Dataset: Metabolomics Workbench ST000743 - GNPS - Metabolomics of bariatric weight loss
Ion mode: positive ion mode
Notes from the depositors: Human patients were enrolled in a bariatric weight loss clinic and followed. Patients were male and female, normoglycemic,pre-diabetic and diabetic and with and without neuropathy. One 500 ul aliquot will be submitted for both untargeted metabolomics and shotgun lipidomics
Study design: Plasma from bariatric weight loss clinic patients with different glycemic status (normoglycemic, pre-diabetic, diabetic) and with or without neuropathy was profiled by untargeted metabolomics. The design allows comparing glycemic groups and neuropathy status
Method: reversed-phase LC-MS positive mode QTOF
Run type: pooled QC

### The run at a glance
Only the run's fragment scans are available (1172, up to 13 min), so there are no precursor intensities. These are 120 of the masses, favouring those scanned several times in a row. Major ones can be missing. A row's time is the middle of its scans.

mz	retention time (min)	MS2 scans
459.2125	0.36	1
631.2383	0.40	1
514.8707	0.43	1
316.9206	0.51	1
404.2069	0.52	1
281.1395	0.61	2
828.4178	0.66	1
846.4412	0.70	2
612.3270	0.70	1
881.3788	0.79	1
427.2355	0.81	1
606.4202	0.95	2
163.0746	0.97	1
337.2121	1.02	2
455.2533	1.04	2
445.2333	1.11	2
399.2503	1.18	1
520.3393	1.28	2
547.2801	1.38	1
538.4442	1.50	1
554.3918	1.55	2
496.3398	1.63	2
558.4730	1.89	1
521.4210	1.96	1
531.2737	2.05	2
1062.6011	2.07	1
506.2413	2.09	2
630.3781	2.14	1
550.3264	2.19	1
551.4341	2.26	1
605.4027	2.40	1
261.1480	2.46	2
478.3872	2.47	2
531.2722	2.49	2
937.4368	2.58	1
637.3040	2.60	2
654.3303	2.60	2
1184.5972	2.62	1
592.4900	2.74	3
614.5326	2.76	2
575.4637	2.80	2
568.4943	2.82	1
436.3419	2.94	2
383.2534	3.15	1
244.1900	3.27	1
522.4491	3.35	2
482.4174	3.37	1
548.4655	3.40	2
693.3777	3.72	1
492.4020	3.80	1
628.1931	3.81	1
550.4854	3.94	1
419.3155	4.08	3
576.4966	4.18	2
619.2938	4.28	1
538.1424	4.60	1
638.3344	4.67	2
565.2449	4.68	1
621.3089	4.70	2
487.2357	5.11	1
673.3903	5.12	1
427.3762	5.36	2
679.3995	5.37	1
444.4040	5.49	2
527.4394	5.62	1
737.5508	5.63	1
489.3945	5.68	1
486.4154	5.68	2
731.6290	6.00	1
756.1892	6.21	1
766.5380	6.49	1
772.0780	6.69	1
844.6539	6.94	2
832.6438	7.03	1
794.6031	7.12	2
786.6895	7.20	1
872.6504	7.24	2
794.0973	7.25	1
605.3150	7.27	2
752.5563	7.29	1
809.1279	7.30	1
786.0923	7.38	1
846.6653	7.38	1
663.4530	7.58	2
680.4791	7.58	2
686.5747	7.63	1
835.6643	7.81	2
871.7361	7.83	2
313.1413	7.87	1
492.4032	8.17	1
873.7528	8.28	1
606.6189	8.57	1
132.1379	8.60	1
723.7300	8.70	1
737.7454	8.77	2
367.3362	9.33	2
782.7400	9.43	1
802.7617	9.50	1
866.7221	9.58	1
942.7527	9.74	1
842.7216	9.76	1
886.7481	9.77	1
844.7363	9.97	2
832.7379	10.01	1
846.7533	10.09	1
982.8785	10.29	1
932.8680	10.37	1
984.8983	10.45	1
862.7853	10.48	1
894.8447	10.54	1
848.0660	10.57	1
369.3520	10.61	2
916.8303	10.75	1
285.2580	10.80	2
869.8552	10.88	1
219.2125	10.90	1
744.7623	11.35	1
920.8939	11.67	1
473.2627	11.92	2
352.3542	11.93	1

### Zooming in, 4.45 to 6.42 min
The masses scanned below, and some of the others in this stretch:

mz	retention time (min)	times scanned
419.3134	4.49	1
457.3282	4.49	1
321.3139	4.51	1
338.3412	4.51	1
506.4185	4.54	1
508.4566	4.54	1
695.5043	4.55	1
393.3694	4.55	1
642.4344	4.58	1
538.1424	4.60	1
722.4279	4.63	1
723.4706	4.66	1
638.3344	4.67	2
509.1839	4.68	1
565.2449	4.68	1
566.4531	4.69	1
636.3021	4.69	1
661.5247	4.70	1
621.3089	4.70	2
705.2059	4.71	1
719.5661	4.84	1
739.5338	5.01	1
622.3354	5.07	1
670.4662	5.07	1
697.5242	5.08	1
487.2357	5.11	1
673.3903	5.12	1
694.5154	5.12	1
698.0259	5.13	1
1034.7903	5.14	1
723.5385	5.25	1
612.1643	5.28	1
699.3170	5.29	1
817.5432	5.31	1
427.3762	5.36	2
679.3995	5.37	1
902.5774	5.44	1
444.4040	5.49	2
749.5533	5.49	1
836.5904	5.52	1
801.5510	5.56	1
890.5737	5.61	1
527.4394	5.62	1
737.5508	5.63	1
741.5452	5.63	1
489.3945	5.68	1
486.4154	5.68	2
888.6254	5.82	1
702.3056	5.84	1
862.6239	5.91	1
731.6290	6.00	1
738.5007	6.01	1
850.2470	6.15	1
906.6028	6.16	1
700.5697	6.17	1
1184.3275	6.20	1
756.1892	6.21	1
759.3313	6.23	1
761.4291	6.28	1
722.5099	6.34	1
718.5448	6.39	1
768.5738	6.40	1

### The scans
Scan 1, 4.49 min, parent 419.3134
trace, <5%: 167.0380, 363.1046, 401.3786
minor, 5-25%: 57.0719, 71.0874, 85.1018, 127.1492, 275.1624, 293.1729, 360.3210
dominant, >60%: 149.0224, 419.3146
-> By mass alone: 85.1018 C6H13+. Tentative formulas, best first: C26H43O4+ 0.34. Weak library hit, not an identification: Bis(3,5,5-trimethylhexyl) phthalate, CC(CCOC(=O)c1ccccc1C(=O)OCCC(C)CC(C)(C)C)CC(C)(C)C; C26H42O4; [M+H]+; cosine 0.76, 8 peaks.

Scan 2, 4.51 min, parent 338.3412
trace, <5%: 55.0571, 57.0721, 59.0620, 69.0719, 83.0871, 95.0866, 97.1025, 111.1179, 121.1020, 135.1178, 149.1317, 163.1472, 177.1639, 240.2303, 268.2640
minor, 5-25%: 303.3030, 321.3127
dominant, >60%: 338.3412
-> The ion is C22H44NO+. This scan alone may not settle the call.

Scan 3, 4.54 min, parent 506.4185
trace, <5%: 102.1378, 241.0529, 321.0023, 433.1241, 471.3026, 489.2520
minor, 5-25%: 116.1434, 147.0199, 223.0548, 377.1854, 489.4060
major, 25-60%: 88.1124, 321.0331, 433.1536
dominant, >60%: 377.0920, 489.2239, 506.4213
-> By mass alone: 116.1434 C7H18N+, 88.1124 C5H14N+. No formula scored well. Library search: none.

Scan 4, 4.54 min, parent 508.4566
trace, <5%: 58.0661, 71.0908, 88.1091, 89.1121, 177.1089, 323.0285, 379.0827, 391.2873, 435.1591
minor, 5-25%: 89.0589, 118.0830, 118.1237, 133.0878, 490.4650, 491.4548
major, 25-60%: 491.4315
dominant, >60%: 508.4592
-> C28H62NO6+; most likely C28H58O6 as [M+NH4]+. No structure assigned. This scan alone may not settle the call.
Assigned peaks: 491.4315 C28H59O6+ loss of NH3; 508.4592 C28H62NO6+ (precursor)
Structure candidates for C28H58O6 [M+NH4]+, most likely first: 2-[2-[2-[2-(2-octadecoxyethoxy)ethoxy]ethoxy]ethoxy]ethanol, CCCCCCCCCCCCCCCCCCOCCOCCOCCOCCOCCO, p=0.44; none of these, p=0.56

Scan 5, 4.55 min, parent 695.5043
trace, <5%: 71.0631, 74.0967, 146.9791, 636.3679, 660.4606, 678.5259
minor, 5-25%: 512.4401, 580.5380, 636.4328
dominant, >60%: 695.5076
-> Lipid SM 32:2;O2 (C37H73N2O6P, [M+Na]+); chains and positions are not fixed.
Assigned peaks: 512.4401 C32H59NNaO2+; 636.4328 C34H64NNaO6P+ loss of C3H9N; 695.5076 C37H73N2NaO6P+ (precursor)

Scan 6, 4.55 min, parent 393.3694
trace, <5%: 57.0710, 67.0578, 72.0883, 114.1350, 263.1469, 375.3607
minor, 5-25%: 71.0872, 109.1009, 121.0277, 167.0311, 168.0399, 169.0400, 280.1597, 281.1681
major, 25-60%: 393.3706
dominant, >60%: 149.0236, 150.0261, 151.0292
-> By mass alone: 168.0399 C6H6N3O3+, 109.1009 C8H13+. No formula scored well. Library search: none.

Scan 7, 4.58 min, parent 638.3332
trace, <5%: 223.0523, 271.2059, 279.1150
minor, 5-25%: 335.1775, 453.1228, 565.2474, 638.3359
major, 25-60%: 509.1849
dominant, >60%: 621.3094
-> Tentative composition C33H54NO7P2+.
Assigned peaks: 453.1228 C21H27O7P2+; 509.1849 C25H35O7P2+; 565.2474 C29H43O7P2+ loss of C4H11N; 621.3094 C33H51O7P2+ loss of NH3; 638.3359 C33H54NO7P2+ (precursor)
Structure candidates for C33H50O7P2 [M+NH4]+, most likely first: CC(C)(C)c1ccc(OP2OCC3(CO2)COP(=O)(Oc2ccc(C(C)(C)C)cc2C(C)(C)C)OC3)c(C(C)(C)C)c1, p=0.39; none of these, p=0.61

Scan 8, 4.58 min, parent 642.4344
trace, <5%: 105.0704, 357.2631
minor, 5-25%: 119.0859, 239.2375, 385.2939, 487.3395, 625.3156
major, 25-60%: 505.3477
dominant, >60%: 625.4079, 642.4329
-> Precursor loses NH3 to 625.4079. By mass alone: 119.0859 C9H11+. Tentative formulas, best first: C33H60N3O9+ 0.09. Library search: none.

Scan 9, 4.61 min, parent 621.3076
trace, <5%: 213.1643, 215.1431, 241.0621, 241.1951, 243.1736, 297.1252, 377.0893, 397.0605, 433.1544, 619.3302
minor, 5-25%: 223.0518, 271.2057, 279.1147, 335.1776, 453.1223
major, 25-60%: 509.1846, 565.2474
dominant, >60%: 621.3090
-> C33H51O7P2+; most likely C33H50O7P2 as [M+H]+. No structure assigned. Likely class: Benzene and substituted derivatives.
Assigned peaks: 215.1431 C15H19O+; 223.0518 C11H12O3P+; 271.2057 C19H27O+; 279.1147 C15H20O3P+; 397.0605 C17H19O7P2+; 433.1544 C19H31O7P2+; 453.1223 C21H27O7P2+; 509.1846 C25H35O7P2+; 565.2474 C29H43O7P2+ loss of C4H8; 621.3090 C33H51O7P2+ (precursor)

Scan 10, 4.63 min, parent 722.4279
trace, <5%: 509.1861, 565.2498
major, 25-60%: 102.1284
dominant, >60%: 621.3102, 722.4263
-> By mass alone: 102.1284 C6H16N+. Tentative formulas, best first: C35H64NO14+ 0.11. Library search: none.

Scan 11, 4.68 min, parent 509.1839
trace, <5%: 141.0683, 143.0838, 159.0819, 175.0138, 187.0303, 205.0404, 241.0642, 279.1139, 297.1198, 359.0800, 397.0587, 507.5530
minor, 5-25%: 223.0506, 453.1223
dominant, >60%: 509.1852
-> Likely metal adduct ion.

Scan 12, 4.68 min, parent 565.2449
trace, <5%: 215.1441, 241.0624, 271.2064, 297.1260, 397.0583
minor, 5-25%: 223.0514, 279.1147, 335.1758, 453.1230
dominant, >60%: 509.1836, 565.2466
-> Tentative composition C29H43O7P2+.
Assigned peaks: 223.0514 C11H12O3P+; 271.2064 C19H27O+; 279.1147 C15H20O3P+; 397.0583 C17H19O7P2+; 453.1230 C21H27O7P2+; 509.1836 C25H35O7P2+ loss of C4H8; 565.2466 C29H43O7P2+ (precursor)

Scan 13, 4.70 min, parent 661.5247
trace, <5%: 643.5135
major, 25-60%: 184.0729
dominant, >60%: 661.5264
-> C36H74N2O6P+; most likely C36H73N2O6P as [M+H]+. No structure assigned.
Assigned peaks: 184.0729 C5H15NO4P+; 643.5135 C36H72N2O5P+ loss of H2O; 661.5264 C36H74N2O6P+ (precursor)

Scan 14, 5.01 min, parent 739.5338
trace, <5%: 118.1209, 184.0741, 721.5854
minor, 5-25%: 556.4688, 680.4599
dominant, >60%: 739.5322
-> Likely the lipid SM 34:2;O3 (C39H77N2O7P, [M+Na]+).
Assigned peaks: 184.0741 C5H15NO4P+; 680.4599 C36H68NNaO7P+ loss of C3H9N; 739.5322 C39H77N2NaO7P+ (precursor)

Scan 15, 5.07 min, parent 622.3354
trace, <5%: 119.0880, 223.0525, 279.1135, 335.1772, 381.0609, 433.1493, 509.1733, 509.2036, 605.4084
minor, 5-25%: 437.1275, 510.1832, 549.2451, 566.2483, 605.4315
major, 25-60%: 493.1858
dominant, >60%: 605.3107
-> Precursor loses NH3 to 605.3107. Tentative formulas, best first: C36H48NO8+ 0.51. If C36H48NO8+: peaks explained: 605.3107 C36H45O8+, 549.2451 C32H37O8+, 493.1858 C28H29O8+, 381.0609 C20H13O8+. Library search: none.

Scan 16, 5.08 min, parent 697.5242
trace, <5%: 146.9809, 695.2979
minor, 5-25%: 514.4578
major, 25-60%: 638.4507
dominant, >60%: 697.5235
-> Lipid SM 32:1;O2 (C37H75N2O6P, [M+Na]+); chains and positions are not fixed.
Assigned peaks: 514.4578 C32H61NNaO2+; 638.4507 C34H66NNaO6P+ loss of C3H9N; 697.5235 C37H75N2NaO6P+ (precursor)

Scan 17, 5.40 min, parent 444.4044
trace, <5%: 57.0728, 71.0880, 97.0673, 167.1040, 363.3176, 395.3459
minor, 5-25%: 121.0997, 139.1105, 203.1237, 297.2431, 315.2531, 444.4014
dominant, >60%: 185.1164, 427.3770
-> The ion is C26H54NO4+. This ion alone may not settle the call.
Assigned peaks: 185.1164 C10H17O3+; 315.2531 C18H35O4+; 427.3770 C26H51O4+ loss of NH3; 444.4014 C26H54NO4+ (precursor)

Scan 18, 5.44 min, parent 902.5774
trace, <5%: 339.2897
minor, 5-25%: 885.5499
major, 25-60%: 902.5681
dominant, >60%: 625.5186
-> C47H85NO13P+; most likely C47H81O13P as [M+NH4]+. No structure assigned.
Assigned peaks: 339.2897 C21H39O3+; 885.5499 C47H82O13P+ loss of NH3; 902.5681 C47H85NO13P+ (precursor)

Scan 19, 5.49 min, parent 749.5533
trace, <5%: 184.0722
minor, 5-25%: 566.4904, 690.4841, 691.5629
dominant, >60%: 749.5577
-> C41H79N2NaO6P+; most likely C41H79N2O6P as [M+Na]+. No structure assigned.
Assigned peaks: 690.4841 C38H70NNaO6P+ loss of C3H9N; 749.5577 C41H79N2NaO6P+ (precursor)

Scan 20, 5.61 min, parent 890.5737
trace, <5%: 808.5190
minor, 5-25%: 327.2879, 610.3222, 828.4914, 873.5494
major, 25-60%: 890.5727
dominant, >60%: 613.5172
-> PI 37:4, C46H81O13P, [M+NH4]+; phosphatidylinositol by its class-specific fragments.
Assigned peaks: 327.2879 C20H39O3+; 613.5172 C40H69O4+; 873.5494 C46H82O13P+ loss of NH3; 890.5727 C46H85NO13P+ (precursor)

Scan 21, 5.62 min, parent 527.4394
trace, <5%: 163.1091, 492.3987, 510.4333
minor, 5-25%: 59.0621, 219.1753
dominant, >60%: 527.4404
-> Tentative composition C30H59N2O5+. This ion alone may not settle the call.

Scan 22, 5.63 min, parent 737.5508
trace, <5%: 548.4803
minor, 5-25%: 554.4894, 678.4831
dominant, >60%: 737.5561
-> C40H79N2NaO6P+; most likely C40H79N2O6P as [M+Na]+. No structure assigned.
Assigned peaks: 678.4831 C37H70NNaO6P+ loss of C3H9N; 737.5561 C40H79N2NaO6P+ (precursor)

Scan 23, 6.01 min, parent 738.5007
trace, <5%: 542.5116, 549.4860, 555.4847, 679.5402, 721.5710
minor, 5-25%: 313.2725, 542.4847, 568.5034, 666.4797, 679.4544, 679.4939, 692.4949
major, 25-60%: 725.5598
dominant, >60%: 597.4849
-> The ion is C41H73NO8P+.

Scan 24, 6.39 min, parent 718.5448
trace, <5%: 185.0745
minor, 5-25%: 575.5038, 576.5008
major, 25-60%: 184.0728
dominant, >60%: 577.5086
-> Tentative formulas, best first: C39H76NO10+ 0.54. If right, neutral C39H75NO10, [M+H]+. If C39H76NO10+: fragments: 576.5008 C36H66NO4+, 575.5038 C37H67O4+. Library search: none.

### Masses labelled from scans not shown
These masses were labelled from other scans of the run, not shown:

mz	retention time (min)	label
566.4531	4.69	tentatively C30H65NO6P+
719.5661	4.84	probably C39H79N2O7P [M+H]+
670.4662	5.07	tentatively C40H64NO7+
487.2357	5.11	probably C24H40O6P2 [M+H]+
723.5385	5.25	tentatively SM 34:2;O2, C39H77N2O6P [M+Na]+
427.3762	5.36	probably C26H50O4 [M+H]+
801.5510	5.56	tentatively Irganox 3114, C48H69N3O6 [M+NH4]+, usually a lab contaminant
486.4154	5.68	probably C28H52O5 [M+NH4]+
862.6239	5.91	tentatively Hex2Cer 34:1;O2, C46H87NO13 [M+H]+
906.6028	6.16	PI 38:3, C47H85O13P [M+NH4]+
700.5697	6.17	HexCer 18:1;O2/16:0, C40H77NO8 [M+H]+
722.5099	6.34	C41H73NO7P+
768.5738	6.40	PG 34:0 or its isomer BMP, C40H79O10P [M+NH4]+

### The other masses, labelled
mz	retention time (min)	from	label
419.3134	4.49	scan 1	unknown
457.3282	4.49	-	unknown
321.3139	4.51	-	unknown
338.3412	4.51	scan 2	probably C22H44NO+
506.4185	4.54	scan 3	unknown
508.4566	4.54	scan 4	probably C28H58O6 [M+NH4]+
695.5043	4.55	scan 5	SM 32:2;O2, C37H73N2O6P [M+Na]+
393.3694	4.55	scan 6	unknown
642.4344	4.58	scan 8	unknown
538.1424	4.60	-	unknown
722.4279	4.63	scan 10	unknown
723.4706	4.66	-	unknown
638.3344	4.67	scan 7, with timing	probably [M+NH4]+ of the molecule that gives 621.3089 (C33H50O7P2)
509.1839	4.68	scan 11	probably a metal adduct ion
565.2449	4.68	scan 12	tentatively C29H43O7P2+
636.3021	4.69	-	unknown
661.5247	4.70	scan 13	probably C36H73N2O6P [M+H]+
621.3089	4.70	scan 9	probably C33H50O7P2 [M+H]+
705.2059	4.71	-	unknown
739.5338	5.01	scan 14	likely SM 34:2;O3, C39H77N2O7P [M+Na]+
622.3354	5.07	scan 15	unknown
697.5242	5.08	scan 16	SM 32:1;O2, C37H75N2O6P [M+Na]+
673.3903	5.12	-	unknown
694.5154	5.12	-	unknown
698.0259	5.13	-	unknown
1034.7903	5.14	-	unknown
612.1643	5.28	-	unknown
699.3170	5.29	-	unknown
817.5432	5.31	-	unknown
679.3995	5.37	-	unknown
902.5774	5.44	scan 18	probably C47H81O13P [M+NH4]+
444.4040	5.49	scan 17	probably C26H54NO4+
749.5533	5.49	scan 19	probably C41H79N2O6P [M+Na]+
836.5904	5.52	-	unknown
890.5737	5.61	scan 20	PI 37:4, C46H81O13P [M+NH4]+
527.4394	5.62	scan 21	tentatively C30H59N2O5+
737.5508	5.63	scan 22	probably C40H79N2O6P [M+Na]+
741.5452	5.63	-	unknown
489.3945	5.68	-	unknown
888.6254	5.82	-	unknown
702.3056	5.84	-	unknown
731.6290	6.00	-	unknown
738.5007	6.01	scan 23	probably C41H73NO8P+
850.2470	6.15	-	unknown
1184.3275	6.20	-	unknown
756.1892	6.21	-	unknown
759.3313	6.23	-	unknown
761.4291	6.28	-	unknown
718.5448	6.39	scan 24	unknown

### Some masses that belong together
- At 4.70 min, 2 masses probably come from one molecule, C33H50O7P2: 621.3089 [M+H]+ and 638.3344 [M+NH4]+.